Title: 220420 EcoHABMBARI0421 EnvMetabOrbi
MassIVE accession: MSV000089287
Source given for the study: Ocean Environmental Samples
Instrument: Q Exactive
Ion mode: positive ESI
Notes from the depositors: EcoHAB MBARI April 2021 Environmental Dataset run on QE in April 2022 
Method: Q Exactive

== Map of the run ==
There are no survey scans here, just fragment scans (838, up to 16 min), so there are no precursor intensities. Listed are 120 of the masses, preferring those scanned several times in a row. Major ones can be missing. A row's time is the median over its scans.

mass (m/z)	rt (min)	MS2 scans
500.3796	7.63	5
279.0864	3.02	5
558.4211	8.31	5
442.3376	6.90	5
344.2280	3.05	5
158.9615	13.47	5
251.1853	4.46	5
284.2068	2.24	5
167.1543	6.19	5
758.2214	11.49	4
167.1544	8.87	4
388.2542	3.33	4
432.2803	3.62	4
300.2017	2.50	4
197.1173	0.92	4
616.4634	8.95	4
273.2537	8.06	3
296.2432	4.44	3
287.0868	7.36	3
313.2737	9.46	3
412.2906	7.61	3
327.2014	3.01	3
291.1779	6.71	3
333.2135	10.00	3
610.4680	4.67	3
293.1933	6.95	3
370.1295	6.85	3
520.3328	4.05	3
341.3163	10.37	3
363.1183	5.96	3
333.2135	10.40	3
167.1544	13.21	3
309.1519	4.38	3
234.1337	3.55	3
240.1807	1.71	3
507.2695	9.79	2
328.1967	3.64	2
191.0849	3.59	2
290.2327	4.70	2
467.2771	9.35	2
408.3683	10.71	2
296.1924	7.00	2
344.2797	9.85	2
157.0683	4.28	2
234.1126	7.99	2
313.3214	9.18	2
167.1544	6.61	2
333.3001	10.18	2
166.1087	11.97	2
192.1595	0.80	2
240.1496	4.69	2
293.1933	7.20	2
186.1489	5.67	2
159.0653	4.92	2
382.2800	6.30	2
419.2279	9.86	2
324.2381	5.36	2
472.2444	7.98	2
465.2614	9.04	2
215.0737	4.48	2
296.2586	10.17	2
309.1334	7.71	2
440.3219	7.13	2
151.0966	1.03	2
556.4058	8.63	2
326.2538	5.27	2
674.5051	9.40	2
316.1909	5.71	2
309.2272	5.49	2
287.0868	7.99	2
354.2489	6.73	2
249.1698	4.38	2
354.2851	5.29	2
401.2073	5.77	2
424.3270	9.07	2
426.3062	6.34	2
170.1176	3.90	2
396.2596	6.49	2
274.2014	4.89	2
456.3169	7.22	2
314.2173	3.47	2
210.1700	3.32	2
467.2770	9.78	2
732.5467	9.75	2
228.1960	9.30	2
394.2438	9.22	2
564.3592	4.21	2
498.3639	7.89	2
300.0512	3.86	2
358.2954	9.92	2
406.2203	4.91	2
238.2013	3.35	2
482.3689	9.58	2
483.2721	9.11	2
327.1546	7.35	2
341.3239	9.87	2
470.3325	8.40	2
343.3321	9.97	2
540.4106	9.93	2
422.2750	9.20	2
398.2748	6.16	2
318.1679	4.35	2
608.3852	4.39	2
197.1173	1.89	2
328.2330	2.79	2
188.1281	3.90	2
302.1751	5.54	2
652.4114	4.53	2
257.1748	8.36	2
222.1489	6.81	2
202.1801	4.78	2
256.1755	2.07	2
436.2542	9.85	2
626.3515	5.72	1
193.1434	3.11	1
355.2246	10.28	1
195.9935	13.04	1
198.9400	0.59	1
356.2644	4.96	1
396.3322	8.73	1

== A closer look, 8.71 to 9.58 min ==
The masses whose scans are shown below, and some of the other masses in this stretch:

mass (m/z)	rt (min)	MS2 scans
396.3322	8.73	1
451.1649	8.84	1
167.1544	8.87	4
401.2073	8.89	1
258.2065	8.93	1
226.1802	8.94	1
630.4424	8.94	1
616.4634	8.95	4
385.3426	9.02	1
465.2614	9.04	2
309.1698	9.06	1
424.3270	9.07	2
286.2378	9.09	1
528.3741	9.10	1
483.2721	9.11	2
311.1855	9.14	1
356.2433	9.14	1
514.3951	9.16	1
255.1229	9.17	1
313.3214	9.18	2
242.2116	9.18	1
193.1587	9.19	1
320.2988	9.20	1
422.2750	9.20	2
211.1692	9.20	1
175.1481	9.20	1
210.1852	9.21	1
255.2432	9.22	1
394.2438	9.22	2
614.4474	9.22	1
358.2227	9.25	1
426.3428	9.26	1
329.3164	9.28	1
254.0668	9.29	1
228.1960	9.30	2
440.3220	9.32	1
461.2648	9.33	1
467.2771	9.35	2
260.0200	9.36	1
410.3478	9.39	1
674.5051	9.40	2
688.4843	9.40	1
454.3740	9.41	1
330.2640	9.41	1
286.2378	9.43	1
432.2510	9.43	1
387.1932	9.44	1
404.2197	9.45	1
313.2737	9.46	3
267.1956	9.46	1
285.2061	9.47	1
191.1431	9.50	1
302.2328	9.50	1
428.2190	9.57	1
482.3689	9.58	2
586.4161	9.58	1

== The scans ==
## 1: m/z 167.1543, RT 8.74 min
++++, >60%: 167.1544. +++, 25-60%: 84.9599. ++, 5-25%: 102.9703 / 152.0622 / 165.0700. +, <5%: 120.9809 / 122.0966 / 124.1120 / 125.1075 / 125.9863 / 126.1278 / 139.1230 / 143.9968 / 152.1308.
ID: Ion formula probably C10H19N2+. This spectrum alone may not be enough to confirm it.

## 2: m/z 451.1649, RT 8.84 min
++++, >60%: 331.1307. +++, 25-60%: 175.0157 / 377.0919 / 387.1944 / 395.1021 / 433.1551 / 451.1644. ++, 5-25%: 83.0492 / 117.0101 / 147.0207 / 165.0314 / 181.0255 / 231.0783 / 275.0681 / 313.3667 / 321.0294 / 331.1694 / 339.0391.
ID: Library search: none. Ranked ion formulas (unconfirmed): C24H29NaO5P+ 0.12. Precursor loses H2O to 433.1551, C4H8 to 395.1021. By mass alone: 83.0492 C5H7O+.

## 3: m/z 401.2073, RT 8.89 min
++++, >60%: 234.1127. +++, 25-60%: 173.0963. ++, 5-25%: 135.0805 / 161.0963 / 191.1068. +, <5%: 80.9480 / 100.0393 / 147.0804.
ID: C22H29N2O5+; most likely C22H28N2O5 as [M+H]+. No structure assigned.
Structure candidates for C22H28N2O5 [M+H]+, most likely first:
- CC(Cc1ccc(OCC2CNC(=O)O2)cc1)NCC(O)COc1ccccc1 (in silico) (20%)
- other (80%)
Peaks:
- m/z 234.1127 C13H16NO3+
- m/z 191.1068 C12H15O2+
- m/z 173.0963 C12H13O+
- m/z 161.0963 C11H13O+
- m/z 135.0805 C9H11O+

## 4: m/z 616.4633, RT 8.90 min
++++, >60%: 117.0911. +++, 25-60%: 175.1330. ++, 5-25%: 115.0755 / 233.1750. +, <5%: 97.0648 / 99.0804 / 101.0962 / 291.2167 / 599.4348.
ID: PPG (10), CC(O)COC(C)COC(C)COC(C)COC(C)COC(C)COC(C)COC(C)COC(C)COC(C)CO or a close isomer (C30H62O11, [M+NH4]+). Likely class: Organooxygen compounds.
Structure candidates for C30H62O11 [M+NH4]+, most likely first:
- PPG (10), CC(O)COC(C)COC(C)COC(C)COC(C)COC(C)COC(C)COC(C)COC(C)COC(C)CO (48%)
- CC(O)COC(C)COC(C)COC(C)COC(C)COCC(C)OCC(C)OCC(C)OCC(C)OCC(C)O (10%)
- other (42%)
Peaks:
- m/z 233.1750 C12H25O4+
- m/z 175.1330 C9H19O3+
- m/z 117.0911 C6H13O2+
- m/z 115.0755 C6H11O2+
- m/z 101.0962 C6H13O+
- m/z 99.0804 C6H11O+

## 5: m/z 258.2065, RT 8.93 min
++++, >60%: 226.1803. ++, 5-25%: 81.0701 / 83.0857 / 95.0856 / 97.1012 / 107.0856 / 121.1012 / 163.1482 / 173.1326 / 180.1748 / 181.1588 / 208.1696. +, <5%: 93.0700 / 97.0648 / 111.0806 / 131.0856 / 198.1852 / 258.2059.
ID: C14H28NO3+; most likely C14H27NO3 as [M+H]+. No structure assigned. Likely class: Fatty Acyls.
Structure candidates for C14H27NO3 [M+H]+, most likely first:
- COC(=O)CCCCCCCCCCCC(N)=O (in silico) (9%)
- 14-amino-14-oxotetradecanoic acid, NC(=O)CCCCCCCCCCCCC(=O)O (in silico) (3%)
- other (88%)
Peaks:
- m/z 258.2059 precursor
- m/z 226.1803 C13H24NO2+ (loss of CH4O)
- m/z 208.1696 C13H22NO+
- m/z 181.1588 C12H21O+ (loss of C2H7NO2)
- m/z 180.1748 C12H22N+ (loss of C2H6O3)
- m/z 173.1326 C13H17+
- m/z 163.1482 C12H19+
- m/z 121.1012 C9H13+
- m/z 107.0856 C8H11+
- m/z 97.1012 C7H13+
- m/z 95.0856 C7H11+
- m/z 93.0700 C7H9+
- m/z 83.0857 C6H11+
- m/z 81.0701 C6H9+

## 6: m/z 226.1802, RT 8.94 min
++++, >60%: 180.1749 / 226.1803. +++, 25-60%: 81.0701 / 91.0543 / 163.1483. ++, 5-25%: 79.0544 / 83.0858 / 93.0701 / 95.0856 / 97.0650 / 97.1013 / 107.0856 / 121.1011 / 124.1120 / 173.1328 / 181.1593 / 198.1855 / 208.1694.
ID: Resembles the [M+H-H2O]+ spectrum of Brassylic acid (O=C(O)CCCCCCCCCCCC(=O)O, m/z 227.1642); the precursor differs by +HN -O. That gives C13H24NO2+. Reads as O replaced by NH (such as acid to amide). Treat the relationship as a lead only.
Peaks:
- m/z 226.1803 precursor
- m/z 208.1694 C13H22NO+ (loss of H2O)
- m/z 181.1593 C12H21O+ (loss of CH3NO)
- m/z 180.1749 C12H22N+ (loss of CH2O2)
- m/z 173.1328 C13H17+ (loss of 2 H2O + NH3)
- m/z 163.1483 C12H19+ (loss of CH5NO2)
- m/z 124.1120 C8H14N+
- m/z 121.1011 C9H13+
- m/z 107.0856 C8H11+
- m/z 97.1013 C7H13+
- m/z 97.0650 C6H9O+
- m/z 95.0856 C7H11+
- m/z 93.0701 C7H9+
- m/z 91.0543 C7H7+
- m/z 83.0858 C6H11+
- m/z 81.0701 C6H9+
- m/z 79.0544 C6H7+

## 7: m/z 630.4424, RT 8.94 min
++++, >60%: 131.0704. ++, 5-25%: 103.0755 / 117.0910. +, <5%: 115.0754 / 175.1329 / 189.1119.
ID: C30H64NO12+; most likely C30H60O12 as [M+NH4]+. No structure assigned.
Structure candidates for C30H60O12 [M+NH4]+, most likely first:
- CC(O)COC(C)COC(C)COC(C)COC(C)COC(C)COC(C)COC(C)COC(C)COC(C)C(=O)O (in silico) (9%)
- CC(O)COC(C)COC(C)COC(C)COC(C)COC(C)COC(C)COC(C)COC(C)COCCC(=O)O (6%)
- other (85%)
Peaks:
- m/z 189.1119 C9H17O4+
- m/z 175.1329 C9H19O3+
- m/z 131.0704 C6H11O3+
- m/z 117.0910 C6H13O2+
- m/z 103.0755 C5H11O2+

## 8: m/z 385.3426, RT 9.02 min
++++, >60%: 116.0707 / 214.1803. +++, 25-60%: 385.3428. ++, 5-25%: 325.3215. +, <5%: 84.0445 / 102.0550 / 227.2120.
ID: C22H45N2O3+; most likely C22H44N2O3 as [M+H]+. No structure assigned. Likely class: Organonitrogen compounds.
Peaks:
- m/z 385.3428 precursor
- m/z 325.3215 C20H41N2O+ (loss of C2H4O2)
- m/z 214.1803 C12H24NO2+
- m/z 116.0707 C5H10NO2+

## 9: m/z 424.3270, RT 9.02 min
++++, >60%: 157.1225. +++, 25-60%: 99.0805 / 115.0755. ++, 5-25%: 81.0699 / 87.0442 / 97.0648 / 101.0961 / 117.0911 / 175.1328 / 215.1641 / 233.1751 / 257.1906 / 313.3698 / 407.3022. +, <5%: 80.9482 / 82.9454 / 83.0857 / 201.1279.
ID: Tentatively C=CCOCC(C)OCC(C)OCC(C)OCC(C)OCC(C)OCC(C)O (C21H42O7, [M+NH4]+). Likely class: Organooxygen compounds.
Structure candidates for C21H42O7 [M+NH4]+, most likely first:
- C=CCOCC(C)OCC(C)OCC(C)OCC(C)OCC(C)OCC(C)O (62%)
- other (38%)
Peaks:
- m/z 233.1751 C12H25O4+
- m/z 215.1641 C12H23O3+
- m/z 201.1279 C14H17O+
- m/z 175.1328 C9H19O3+
- m/z 157.1225 C9H17O2+
- m/z 117.0911 C6H13O2+
- m/z 115.0755 C6H11O2+
- m/z 101.0961 C6H13O+
- m/z 99.0805 C6H11O+
- m/z 97.0648 C6H9O+
- m/z 87.0442 C4H7O2+
- m/z 83.0857 C6H11+
- m/z 81.0699 C6H9+

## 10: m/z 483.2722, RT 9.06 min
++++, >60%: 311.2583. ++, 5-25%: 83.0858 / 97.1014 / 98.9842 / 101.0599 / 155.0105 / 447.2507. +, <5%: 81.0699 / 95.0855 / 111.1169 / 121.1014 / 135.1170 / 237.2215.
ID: C22H44O9P+; most likely C22H43O9P as [M+H]+. No structure assigned. Likely class: Glycerophospholipids.
Peaks:
- m/z 447.2507 C22H40O7P+ (loss of 2 H2O)
- m/z 311.2583 C19H35O3+
- m/z 237.2215 C16H29O+
- m/z 155.0105 C3H8O5P+
- m/z 101.0599 C5H9O2+
- m/z 98.9842 H4O4P+
- m/z 97.1014 C7H13+
- m/z 83.0858 C6H11+

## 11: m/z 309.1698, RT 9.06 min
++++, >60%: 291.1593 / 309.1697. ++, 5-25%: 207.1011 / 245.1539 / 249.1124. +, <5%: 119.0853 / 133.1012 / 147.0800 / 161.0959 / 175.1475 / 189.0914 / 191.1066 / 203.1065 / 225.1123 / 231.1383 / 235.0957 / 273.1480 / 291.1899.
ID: C17H25O5+; most likely C17H24O5 as [M+H]+. No structure assigned.
Peaks:
- m/z 309.1697 precursor
- m/z 291.1593 C17H23O4+ (loss of H2O)
- m/z 273.1480 C17H21O3+ (loss of 2 H2O)
- m/z 249.1124 C14H17O4+ (loss of C3H8O)
- m/z 245.1539 C16H21O2+ (loss of CH2O2 + H2O)
- m/z 231.1383 C15H19O2+ (loss of C2H6O3)
- m/z 225.1123 C12H17O4+ (loss of C5H8O)
- m/z 207.1011 C12H15O3+
- m/z 191.1066 C12H15O2+
- m/z 189.0914 C12H13O2+
- m/z 119.0853 C9H11+

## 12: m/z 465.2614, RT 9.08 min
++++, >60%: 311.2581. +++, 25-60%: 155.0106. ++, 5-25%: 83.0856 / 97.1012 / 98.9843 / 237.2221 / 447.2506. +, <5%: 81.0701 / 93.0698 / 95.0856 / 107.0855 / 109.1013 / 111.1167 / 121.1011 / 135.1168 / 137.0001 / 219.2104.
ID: Comes out with scan 10, and together they fit one molecule, C22H43O9P, as [M+H]+ there and [M+H-H2O]+ here. A weak lead: LPG 16:1, C22H43O9P, [M+H-H2O]+.
Peaks:
- m/z 447.2506 C22H40O7P+ (loss of H2O)
- m/z 311.2581 C19H35O3+
- m/z 237.2221 C16H29O+
- m/z 155.0106 C3H8O5P+
- m/z 137.0001 C3H6O4P+
- m/z 135.1168 C10H15+
- m/z 121.1011 C9H13+
- m/z 111.1167 C8H15+
- m/z 98.9843 H4O4P+
- m/z 97.1012 C7H13+
- m/z 83.0856 C6H11+
- m/z 81.0701 C6H9+

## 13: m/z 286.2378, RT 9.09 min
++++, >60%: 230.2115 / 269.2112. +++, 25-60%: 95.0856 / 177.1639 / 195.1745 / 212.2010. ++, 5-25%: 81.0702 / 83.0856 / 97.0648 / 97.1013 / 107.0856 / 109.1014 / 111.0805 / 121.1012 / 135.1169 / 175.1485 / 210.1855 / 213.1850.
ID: Ion formula C16H32NO3+; adduct and structure open.
Peaks:
- m/z 269.2112 C16H29O3+ (loss of NH3)
- m/z 230.2115 C13H28NO2+ (loss of C3H4O)
- m/z 213.1850 C13H25O2+ (loss of C3H7NO)
- m/z 212.2010 C13H26NO+ (loss of C3H6O2)
- m/z 210.1855 C13H24NO+ (loss of C3H8O2)
- m/z 195.1745 C13H23O+ (loss of C3H9NO2)
- m/z 177.1639 C13H21+
- m/z 175.1485 C13H19+
- m/z 135.1169 C10H15+
- m/z 121.1012 C9H13+
- m/z 111.0805 C7H11O+
- m/z 109.1014 C8H13+
- m/z 107.0856 C8H11+
- m/z 97.1013 C7H13+
- m/z 97.0648 C6H9O+
- m/z 95.0856 C7H11+
- m/z 83.0856 C6H11+
- m/z 81.0702 C6H9+

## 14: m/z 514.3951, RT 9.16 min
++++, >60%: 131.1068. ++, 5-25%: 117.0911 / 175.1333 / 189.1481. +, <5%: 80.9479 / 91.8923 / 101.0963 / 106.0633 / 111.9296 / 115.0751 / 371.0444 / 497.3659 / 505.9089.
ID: C25H56NO9+; most likely C25H52O9 as [M+NH4]+. No structure assigned. Likely class: Organooxygen compounds.
Peaks:
- m/z 189.1481 C10H21O3+
- m/z 175.1333 C9H19O3+
- m/z 131.1068 C7H15O2+
- m/z 117.0911 C6H13O2+
- m/z 101.0963 C6H13O+

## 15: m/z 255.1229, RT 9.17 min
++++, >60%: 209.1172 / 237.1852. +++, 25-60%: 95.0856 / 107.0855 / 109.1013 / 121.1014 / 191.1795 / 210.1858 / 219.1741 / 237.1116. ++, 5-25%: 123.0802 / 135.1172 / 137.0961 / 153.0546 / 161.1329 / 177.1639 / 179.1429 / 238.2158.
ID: C13H19O5+; most likely C13H18O5 as [M+H]+. No structure assigned.
Peaks:
- m/z 237.1116 C13H17O4+ (loss of H2O)
- m/z 209.1172 C12H17O3+ (loss of CH2O2)
- m/z 153.0546 C8H9O3+
- m/z 137.0961 C9H13O+
- m/z 135.1172 C10H15+
- m/z 123.0802 C8H11O+
- m/z 121.1014 C9H13+
- m/z 109.1013 C8H13+
- m/z 107.0855 C8H11+
- m/z 95.0856 C7H11+

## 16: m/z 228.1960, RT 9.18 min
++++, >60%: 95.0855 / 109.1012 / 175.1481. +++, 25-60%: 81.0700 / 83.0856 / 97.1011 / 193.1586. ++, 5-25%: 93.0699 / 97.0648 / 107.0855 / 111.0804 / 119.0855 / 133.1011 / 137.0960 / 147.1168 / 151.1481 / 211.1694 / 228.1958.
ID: Ion formula C13H26NO2+; adduct and structure open. Likely class: Fatty Acyls.
Peaks:
- m/z 228.1958 precursor
- m/z 211.1694 C13H23O2+ (loss of NH3)
- m/z 193.1586 C13H21O+ (loss of H2O + NH3)
- m/z 175.1481 C13H19+ (loss of 2 H2O + NH3)
- m/z 151.1481 C11H19+ (loss of C2H7NO2)
- m/z 147.1168 C11H15+
- m/z 133.1011 C10H13+
- m/z 119.0855 C9H11+
- m/z 111.0804 C7H11O+
- m/z 109.1012 C8H13+
- m/z 107.0855 C8H11+
- m/z 97.1011 C7H13+
- m/z 97.0648 C6H9O+
- m/z 95.0855 C7H11+
- m/z 93.0699 C7H9+
- m/z 83.0856 C6H11+
- m/z 81.0700 C6H9+

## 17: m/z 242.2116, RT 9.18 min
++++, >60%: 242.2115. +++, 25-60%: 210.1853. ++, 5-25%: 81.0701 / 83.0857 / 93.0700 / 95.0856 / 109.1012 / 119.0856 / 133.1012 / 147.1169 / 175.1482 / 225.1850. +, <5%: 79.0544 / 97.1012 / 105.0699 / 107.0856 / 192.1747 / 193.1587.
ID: Ion formula C14H28NO2+; adduct and structure open.
Peaks:
- m/z 242.2115 precursor
- m/z 225.1850 C14H25O2+ (loss of NH3)
- m/z 210.1853 C13H24NO+ (loss of CH4O)
- m/z 193.1587 C13H21O+
- m/z 192.1747 C13H22N+
- m/z 175.1482 C13H19+
- m/z 147.1169 C11H15+
- m/z 133.1012 C10H13+
- m/z 119.0856 C9H11+
- m/z 109.1012 C8H13+
- m/z 107.0856 C8H11+
- m/z 105.0699 C8H9+
- m/z 97.1012 C7H13+
- m/z 95.0856 C7H11+
- m/z 93.0700 C7H9+
- m/z 83.0857 C6H11+
- m/z 81.0701 C6H9+
- m/z 79.0544 C6H7+

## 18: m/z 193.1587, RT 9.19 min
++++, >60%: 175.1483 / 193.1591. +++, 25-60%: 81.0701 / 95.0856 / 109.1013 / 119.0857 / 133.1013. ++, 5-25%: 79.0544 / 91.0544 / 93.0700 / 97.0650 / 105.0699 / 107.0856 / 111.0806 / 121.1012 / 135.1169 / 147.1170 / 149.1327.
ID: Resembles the [M+H-H2O]+ spectrum of FA 14:1 (m/z 209.1900); the precursor differs by -CH4. That gives C13H21O+. Treat the relationship as a lead only.
Peaks:
- m/z 193.1591 precursor
- m/z 175.1483 C13H19+ (loss of H2O)
- m/z 149.1327 C11H17+ (loss of C2H4O)
- m/z 147.1170 C11H15+ (loss of C2H6O)
- m/z 135.1169 C10H15+ (loss of C3H6O)
- m/z 133.1013 C10H13+ (loss of C3H8O)
- m/z 121.1012 C9H13+ (loss of C4H8O)
- m/z 119.0857 C9H11+ (loss of C4H10O)
- m/z 111.0806 C7H11O+ (loss of C6H10)
- m/z 109.1013 C8H13+ (loss of C5H8O)
- m/z 107.0856 C8H11+ (loss of C5H10O)
- m/z 105.0699 C8H9+ (loss of C5H12O)
- m/z 97.0650 C6H9O+ (loss of C7H12)
- m/z 95.0856 C7H11+ (loss of C6H10O)
- m/z 93.0700 C7H9+
- m/z 91.0544 C7H7+
- m/z 81.0701 C6H9+
- m/z 79.0544 C6H7+

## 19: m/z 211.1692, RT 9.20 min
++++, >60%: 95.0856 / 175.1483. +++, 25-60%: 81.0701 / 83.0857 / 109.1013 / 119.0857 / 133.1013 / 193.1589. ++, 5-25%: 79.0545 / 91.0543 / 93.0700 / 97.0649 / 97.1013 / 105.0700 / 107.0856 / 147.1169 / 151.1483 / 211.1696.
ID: Probably FA 13:1;O, C13H24O3, as [M+H-H2O]+.
Peaks:
- m/z 211.1696 precursor
- m/z 193.1589 C13H21O+ (loss of H2O)
- m/z 175.1483 C13H19+ (loss of 2 H2O)
- m/z 151.1483 C11H19+ (loss of C2H4O2)
- m/z 147.1169 C11H15+
- m/z 133.1013 C10H13+
- m/z 109.1013 C8H13+
- m/z 107.0856 C8H11+
- m/z 105.0700 C8H9+
- m/z 97.1013 C7H13+
- m/z 97.0649 C6H9O+
- m/z 95.0856 C7H11+
- m/z 93.0700 C7H9+
- m/z 91.0543 C7H7+
- m/z 83.0857 C6H11+
- m/z 81.0701 C6H9+
- m/z 79.0545 C6H7+

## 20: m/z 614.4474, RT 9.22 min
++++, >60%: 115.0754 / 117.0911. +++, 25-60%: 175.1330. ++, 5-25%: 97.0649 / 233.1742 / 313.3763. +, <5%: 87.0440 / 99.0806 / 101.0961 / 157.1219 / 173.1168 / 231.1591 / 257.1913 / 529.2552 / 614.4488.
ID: C30H64NO11+; most likely C30H60O11 as [M+NH4]+. No structure assigned. Likely class: Organooxygen compounds.
Structure candidates for C30H60O11 [M+NH4]+, most likely first:
- CC(O)COC(C)COC(C)COC(C)COC(C)COC(C)COC(C)COC(C)COC(C)COCC1CO1 (in silico) (14%)
- CC(CO)OCC(C)OCC(C)OCC(C)OCC(C)OCC(C)OCC(C)OCC(C)OCC(C)OCC1CO1 (in silico) (3%)
- other (83%)
Peaks:
- m/z 614.4488 precursor
- m/z 233.1742 C12H25O4+
- m/z 175.1330 C9H19O3+
- m/z 117.0911 C6H13O2+
- m/z 115.0754 C6H11O2+
- m/z 101.0961 C6H13O+
- m/z 97.0649 C6H9O+

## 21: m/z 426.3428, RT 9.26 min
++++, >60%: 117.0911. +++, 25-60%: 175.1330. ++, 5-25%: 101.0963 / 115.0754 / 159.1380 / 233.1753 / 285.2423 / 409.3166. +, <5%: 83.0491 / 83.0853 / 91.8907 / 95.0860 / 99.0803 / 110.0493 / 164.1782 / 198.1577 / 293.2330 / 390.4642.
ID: C21H48NO7+; most likely C21H44O7 as [M+NH4]+. No structure assigned. Likely class: Organooxygen compounds.
Structure candidates for C21H44O7 [M+NH4]+, most likely first:
- CC(O)COC(C)COC(C)COC(C)COC(C)COC(C)COC(C)C (in silico) (14%)
- CC(C)OC(C)COC(C)COC(C)COC(C)COC(C)COC(C)CO (6%)
- CCCOCC(C)OCC(C)OCC(C)OCC(C)OCC(C)OCC(C)O (in silico) (5%)
- CCCOC(C)COC(C)COC(C)COC(C)COC(C)COC(C)CO (in silico) (3%)
- other (72%)
Peaks:
- m/z 409.3166 C21H45O7+ (loss of NH3)
- m/z 233.1753 C12H25O4+
- m/z 175.1330 C9H19O3+
- m/z 159.1380 C9H19O2+
- m/z 117.0911 C6H13O2+
- m/z 115.0754 C6H11O2+
- m/z 101.0963 C6H13O+

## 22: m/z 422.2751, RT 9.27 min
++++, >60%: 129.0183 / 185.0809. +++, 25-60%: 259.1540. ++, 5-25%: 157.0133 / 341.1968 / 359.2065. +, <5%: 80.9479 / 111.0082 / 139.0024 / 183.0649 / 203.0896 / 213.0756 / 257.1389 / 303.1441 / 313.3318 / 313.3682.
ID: C20H40NO8+; most likely C20H36O8 as [M+NH4]+. No structure assigned. Likely class: Carboxylic acids and derivatives.
Peaks:
- m/z 359.2065 C18H31O7+
- m/z 341.1968 C18H29O6+
- m/z 259.1540 C13H23O5+
- m/z 185.0809 C9H13O4+
- m/z 157.0133 C6H5O5+
- m/z 129.0183 C5H5O4+
- m/z 111.0082 C5H3O3+

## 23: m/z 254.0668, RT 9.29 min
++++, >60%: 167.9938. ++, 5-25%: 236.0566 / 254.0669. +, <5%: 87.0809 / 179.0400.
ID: C12H16NOS2+; most likely C12H15NOS2 as [M+H]+. No structure assigned. Likely class: Benzothiazoles.
Peaks:
- m/z 254.0669 precursor
- m/z 236.0566 C12H14NS2+ (loss of H2O)
- m/z 167.9938 C7H6NS2+ (loss of C5H10O)
- m/z 87.0809 C5H11O+

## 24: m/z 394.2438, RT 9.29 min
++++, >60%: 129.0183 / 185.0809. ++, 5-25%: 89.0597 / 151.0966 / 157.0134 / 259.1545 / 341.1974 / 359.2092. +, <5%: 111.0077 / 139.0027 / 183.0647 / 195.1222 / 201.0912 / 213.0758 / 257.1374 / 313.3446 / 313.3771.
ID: C18H36NO8+; most likely C18H32O8 as [M+NH4]+. No structure assigned. Likely class: Carboxylic acids and derivatives.
Peaks:
- m/z 259.1545 C13H23O5+
- m/z 213.0758 C10H13O5+
- m/z 185.0809 C9H13O4+
- m/z 157.0134 C6H5O5+
- m/z 151.0966 C6H15O4+
- m/z 129.0183 C5H5O4+
- m/z 111.0077 C5H3O3+
- m/z 89.0597 C4H9O2+

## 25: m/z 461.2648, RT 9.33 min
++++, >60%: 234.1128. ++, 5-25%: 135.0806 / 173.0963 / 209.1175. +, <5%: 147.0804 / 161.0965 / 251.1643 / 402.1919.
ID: C25H37N2O6+; most likely C25H33NO6 as [M+NH4]+. No structure assigned. Likely class: Benzene and substituted derivatives.
Structure candidates for C25H33NO6 [M+NH4]+, most likely first:
- CC(C)OCC(O)COc1ccc(C(C)(C)c2ccc(OCC3CNC(=O)O3)cc2)cc1 (in silico) (20%)
- other (80%)
Peaks:
- m/z 234.1128 C13H16NO3+
- m/z 209.1175 C12H17O3+
- m/z 173.0963 C12H13O+
- m/z 135.0806 C9H11O+

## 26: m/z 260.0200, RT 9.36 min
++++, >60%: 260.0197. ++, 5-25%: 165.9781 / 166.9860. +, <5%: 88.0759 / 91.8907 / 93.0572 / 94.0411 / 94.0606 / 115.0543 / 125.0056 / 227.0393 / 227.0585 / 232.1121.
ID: C13H10NOS2+; most likely C13H9NOS2 as [M+H]+. No structure assigned. Likely class: Benzothiazoles.
Structure candidates for C13H9NOS2 [M+H]+, most likely first:
- 4-(1,3-benzothiazol-2-ylsulfanyl)phenol, Oc1ccc(Sc2nc3ccccc3s2)cc1 (31%)
- 2-(1,3-benzothiazol-2-ylsulfanyl)phenol, Oc1ccccc1Sc1nc2ccccc2s1 (5%)
- other (64%)
Peaks:
- m/z 260.0197 precursor
- m/z 166.9860 C7H5NS2+•
- m/z 165.9781 C7H4NS2+ (loss of C6H6O)
- m/z 125.0056 C6H5OS+
- m/z 115.0543 C9H7+

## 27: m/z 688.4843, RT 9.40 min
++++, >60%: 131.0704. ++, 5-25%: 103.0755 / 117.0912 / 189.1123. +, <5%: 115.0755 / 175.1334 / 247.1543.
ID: C33H70NO13+; most likely C33H66O13 as [M+NH4]+. No structure assigned.
Structure candidates for C33H66O13 [M+NH4]+, most likely first:
- CC(O)COC(C)COC(C)COC(C)COC(C)COC(C)COC(C)COC(C)COC(C)COC(C)COC(C)C(=O)O (in silico) (12%)
- CC(O)COC(C)COC(C)COC(C)COC(C)COC(C)COC(C)COC(C)COC(C)COC(C)COCCC(=O)O (6%)
- other (82%)
Peaks:
- m/z 189.1123 C9H17O4+
- m/z 175.1334 C9H19O3+
- m/z 131.0704 C6H11O3+
- m/z 117.0912 C6H13O2+
- m/z 103.0755 C5H11O2+

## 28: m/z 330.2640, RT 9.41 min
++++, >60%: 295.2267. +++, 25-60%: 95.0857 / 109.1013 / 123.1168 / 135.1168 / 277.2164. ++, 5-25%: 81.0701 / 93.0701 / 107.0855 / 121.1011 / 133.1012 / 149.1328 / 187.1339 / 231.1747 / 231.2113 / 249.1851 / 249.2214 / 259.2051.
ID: Ion formula C18H36NO4+; adduct and structure open.
Peaks:
- m/z 295.2267 C18H31O3+ (loss of H2O + NH3)
- m/z 277.2164 C18H29O2+ (loss of 2 H2O + NH3)
- m/z 259.2051 C18H27O+
- m/z 249.2214 C17H29O+
- m/z 249.1851 C16H25O2+
- m/z 231.2113 C17H27+
- m/z 231.1747 C16H23O+
- m/z 187.1339 C10H19O3+
- m/z 149.1328 C11H17+
- m/z 135.1168 C10H15+
- m/z 133.1012 C10H13+
- m/z 123.1168 C9H15+
- m/z 121.1011 C9H13+
- m/z 109.1013 C8H13+
- m/z 107.0855 C8H11+
- m/z 95.0857 C7H11+
- m/z 93.0701 C7H9+
- m/z 81.0701 C6H9+

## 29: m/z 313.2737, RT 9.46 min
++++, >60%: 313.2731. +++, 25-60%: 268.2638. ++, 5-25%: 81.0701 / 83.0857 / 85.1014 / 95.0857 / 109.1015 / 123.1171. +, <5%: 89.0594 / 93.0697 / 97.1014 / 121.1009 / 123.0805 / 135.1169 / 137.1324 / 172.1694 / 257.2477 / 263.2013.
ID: Ion formula C19H37O3+; adduct and structure open.
Peaks:
- m/z 313.2731 precursor
- m/z 257.2477 C16H33O2+ (loss of C3H4O)
- m/z 137.1324 C10H17+
- m/z 135.1169 C10H15+
- m/z 123.1171 C9H15+
- m/z 123.0805 C8H11O+
- m/z 121.1009 C9H13+
- m/z 109.1015 C8H13+
- m/z 97.1014 C7H13+
- m/z 95.0857 C7H11+
- m/z 93.0697 C7H9+
- m/z 85.1014 C6H13+
- m/z 83.0857 C6H11+
- m/z 81.0701 C6H9+

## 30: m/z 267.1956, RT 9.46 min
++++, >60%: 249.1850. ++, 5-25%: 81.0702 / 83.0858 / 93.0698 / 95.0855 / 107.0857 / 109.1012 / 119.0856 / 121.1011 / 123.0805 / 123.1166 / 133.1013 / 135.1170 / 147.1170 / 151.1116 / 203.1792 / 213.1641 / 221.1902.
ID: Ion formula C16H27O3+; adduct and structure open.
Peaks:
- m/z 249.1850 C16H25O2+ (loss of H2O)
- m/z 221.1902 C15H25O+ (loss of CH2O2)
- m/z 213.1641 C16H21+ (loss of 3 H2O)
- m/z 203.1792 C15H23+ (loss of CH2O2 + H2O)
- m/z 151.1116 C10H15O+
- m/z 147.1170 C11H15+
- m/z 135.1170 C10H15+
- m/z 133.1013 C10H13+
- m/z 123.1166 C9H15+
- m/z 123.0805 C8H11O+
- m/z 121.1011 C9H13+
- m/z 119.0856 C9H11+
- m/z 109.1012 C8H13+
- m/z 107.0857 C8H11+
- m/z 95.0855 C7H11+
- m/z 93.0698 C7H9+
- m/z 83.0858 C6H11+
- m/z 81.0702 C6H9+

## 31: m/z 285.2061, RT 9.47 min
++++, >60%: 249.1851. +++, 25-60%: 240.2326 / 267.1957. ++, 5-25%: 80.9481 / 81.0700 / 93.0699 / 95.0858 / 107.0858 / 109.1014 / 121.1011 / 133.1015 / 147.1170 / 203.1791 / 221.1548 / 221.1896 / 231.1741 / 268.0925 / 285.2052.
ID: Ion formula C16H29O4+; adduct and structure open.
Peaks:
- m/z 285.2052 precursor
- m/z 267.1957 C16H27O3+ (loss of H2O)
- m/z 249.1851 C16H25O2+ (loss of 2 H2O)
- m/z 231.1741 C16H23O+ (loss of 3 H2O)
- m/z 221.1896 C15H25O+ (loss of CH2O2 + H2O)
- m/z 221.1548 C14H21O2+
- m/z 203.1791 C15H23+
- m/z 147.1170 C11H15+
- m/z 133.1015 C10H13+
- m/z 121.1011 C9H13+
- m/z 109.1014 C8H13+
- m/z 107.0858 C8H11+
- m/z 95.0858 C7H11+
- m/z 93.0699 C7H9+
- m/z 81.0700 C6H9+

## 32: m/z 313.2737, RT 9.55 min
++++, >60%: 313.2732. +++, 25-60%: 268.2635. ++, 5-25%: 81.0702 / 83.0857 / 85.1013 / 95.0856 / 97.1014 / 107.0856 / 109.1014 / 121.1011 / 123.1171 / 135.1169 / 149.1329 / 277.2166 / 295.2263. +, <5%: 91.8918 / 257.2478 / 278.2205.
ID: Ion formula C19H37O3+; adduct and structure open. Likely class: Fatty Acyls.
Peaks:
- m/z 313.2732 precursor
- m/z 257.2478 C16H33O2+ (loss of C3H4O)
- m/z 149.1329 C11H17+
- m/z 135.1169 C10H15+
- m/z 123.1171 C9H15+
- m/z 121.1011 C9H13+
- m/z 109.1014 C8H13+
- m/z 107.0856 C8H11+
- m/z 97.1014 C7H13+
- m/z 95.0856 C7H11+
- m/z 85.1013 C6H13+
- m/z 83.0857 C6H11+
- m/z 81.0702 C6H9+

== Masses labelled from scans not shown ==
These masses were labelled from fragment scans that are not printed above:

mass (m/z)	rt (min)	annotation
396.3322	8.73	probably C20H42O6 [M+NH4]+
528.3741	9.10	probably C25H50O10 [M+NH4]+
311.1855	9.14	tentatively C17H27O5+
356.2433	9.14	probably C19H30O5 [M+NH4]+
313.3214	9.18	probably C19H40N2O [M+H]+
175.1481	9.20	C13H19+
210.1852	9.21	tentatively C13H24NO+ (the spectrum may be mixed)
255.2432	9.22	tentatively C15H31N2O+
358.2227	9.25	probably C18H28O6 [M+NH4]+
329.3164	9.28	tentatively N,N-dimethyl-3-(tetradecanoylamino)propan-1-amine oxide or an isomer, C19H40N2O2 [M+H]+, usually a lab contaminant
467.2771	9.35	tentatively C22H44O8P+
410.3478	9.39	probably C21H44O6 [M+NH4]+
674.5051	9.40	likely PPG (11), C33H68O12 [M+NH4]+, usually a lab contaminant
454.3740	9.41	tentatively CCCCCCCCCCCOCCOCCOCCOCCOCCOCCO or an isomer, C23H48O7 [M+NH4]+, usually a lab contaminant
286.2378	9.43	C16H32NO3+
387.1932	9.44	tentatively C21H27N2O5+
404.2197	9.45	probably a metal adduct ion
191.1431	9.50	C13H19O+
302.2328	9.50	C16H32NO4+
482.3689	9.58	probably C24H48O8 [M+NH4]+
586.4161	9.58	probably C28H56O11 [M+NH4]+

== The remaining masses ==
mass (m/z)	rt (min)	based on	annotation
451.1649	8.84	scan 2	no label
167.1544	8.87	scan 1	tentatively C10H19N2+
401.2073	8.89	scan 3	probably C22H28N2O5 [M+H]+
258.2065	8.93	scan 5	probably C14H27NO3 [M+H]+
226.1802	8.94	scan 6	C13H24NO2+
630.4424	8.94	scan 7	probably C30H60O12 [M+NH4]+
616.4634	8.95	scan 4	PPG (10) or an isomer, C30H62O11 [M+NH4]+, usually a lab contaminant
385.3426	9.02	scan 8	probably C22H44N2O3 [M+H]+
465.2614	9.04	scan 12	tentatively LPG 16:1, C22H43O9P [M+H-H2O]+
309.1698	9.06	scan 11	probably C17H24O5 [M+H]+
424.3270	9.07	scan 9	tentatively C=CCOCC(C)OCC(C)OCC(C)OCC(C)OCC(C)OCC(C)O, C21H42O7 [M+NH4]+, usually a lab contaminant
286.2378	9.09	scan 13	C16H32NO3+
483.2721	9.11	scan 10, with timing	probably [M+H]+ of the molecule that gives 465.2614 (tentatively LPG 16:1)
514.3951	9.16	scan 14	probably C25H52O9 [M+NH4]+
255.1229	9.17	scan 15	probably C13H18O5 [M+H]+
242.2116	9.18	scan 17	C14H28NO2+
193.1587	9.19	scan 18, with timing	probably [M+H-2H2O]+ of the molecule that gives 211.1692 (likely FA 13:1;O)
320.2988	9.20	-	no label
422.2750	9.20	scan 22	probably C20H36O8 [M+NH4]+
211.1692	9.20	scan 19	likely FA 13:1;O, C13H24O3 [M+H-H2O]+
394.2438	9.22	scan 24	probably C18H32O8 [M+NH4]+
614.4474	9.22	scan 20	probably C30H60O11 [M+NH4]+
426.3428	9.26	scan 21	probably C21H44O7 [M+NH4]+
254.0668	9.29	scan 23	probably C12H15NOS2 [M+H]+
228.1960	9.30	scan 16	C13H26NO2+
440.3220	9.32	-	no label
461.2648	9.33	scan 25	probably C25H33NO6 [M+NH4]+
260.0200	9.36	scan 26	probably C13H9NOS2 [M+H]+
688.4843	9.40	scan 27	probably C33H66O13 [M+NH4]+
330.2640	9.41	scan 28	C18H36NO4+
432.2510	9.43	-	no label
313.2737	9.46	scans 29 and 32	C19H37O3+
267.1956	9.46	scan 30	C16H27O3+
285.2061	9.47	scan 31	C16H29O4+
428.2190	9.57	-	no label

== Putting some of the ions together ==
- At 9.04 min, 2 masses probably come from one molecule, tentatively LPG 16:1 (C22H43O9P): 465.2614 [M+H-H2O]+ and 483.2721 [M+H]+.
- At 9.20 min, 2 masses probably come from one molecule, likely FA 13:1;O (C13H24O3): 211.1692 [M+H-H2O]+ and 193.1587 [M+H-2H2O]+.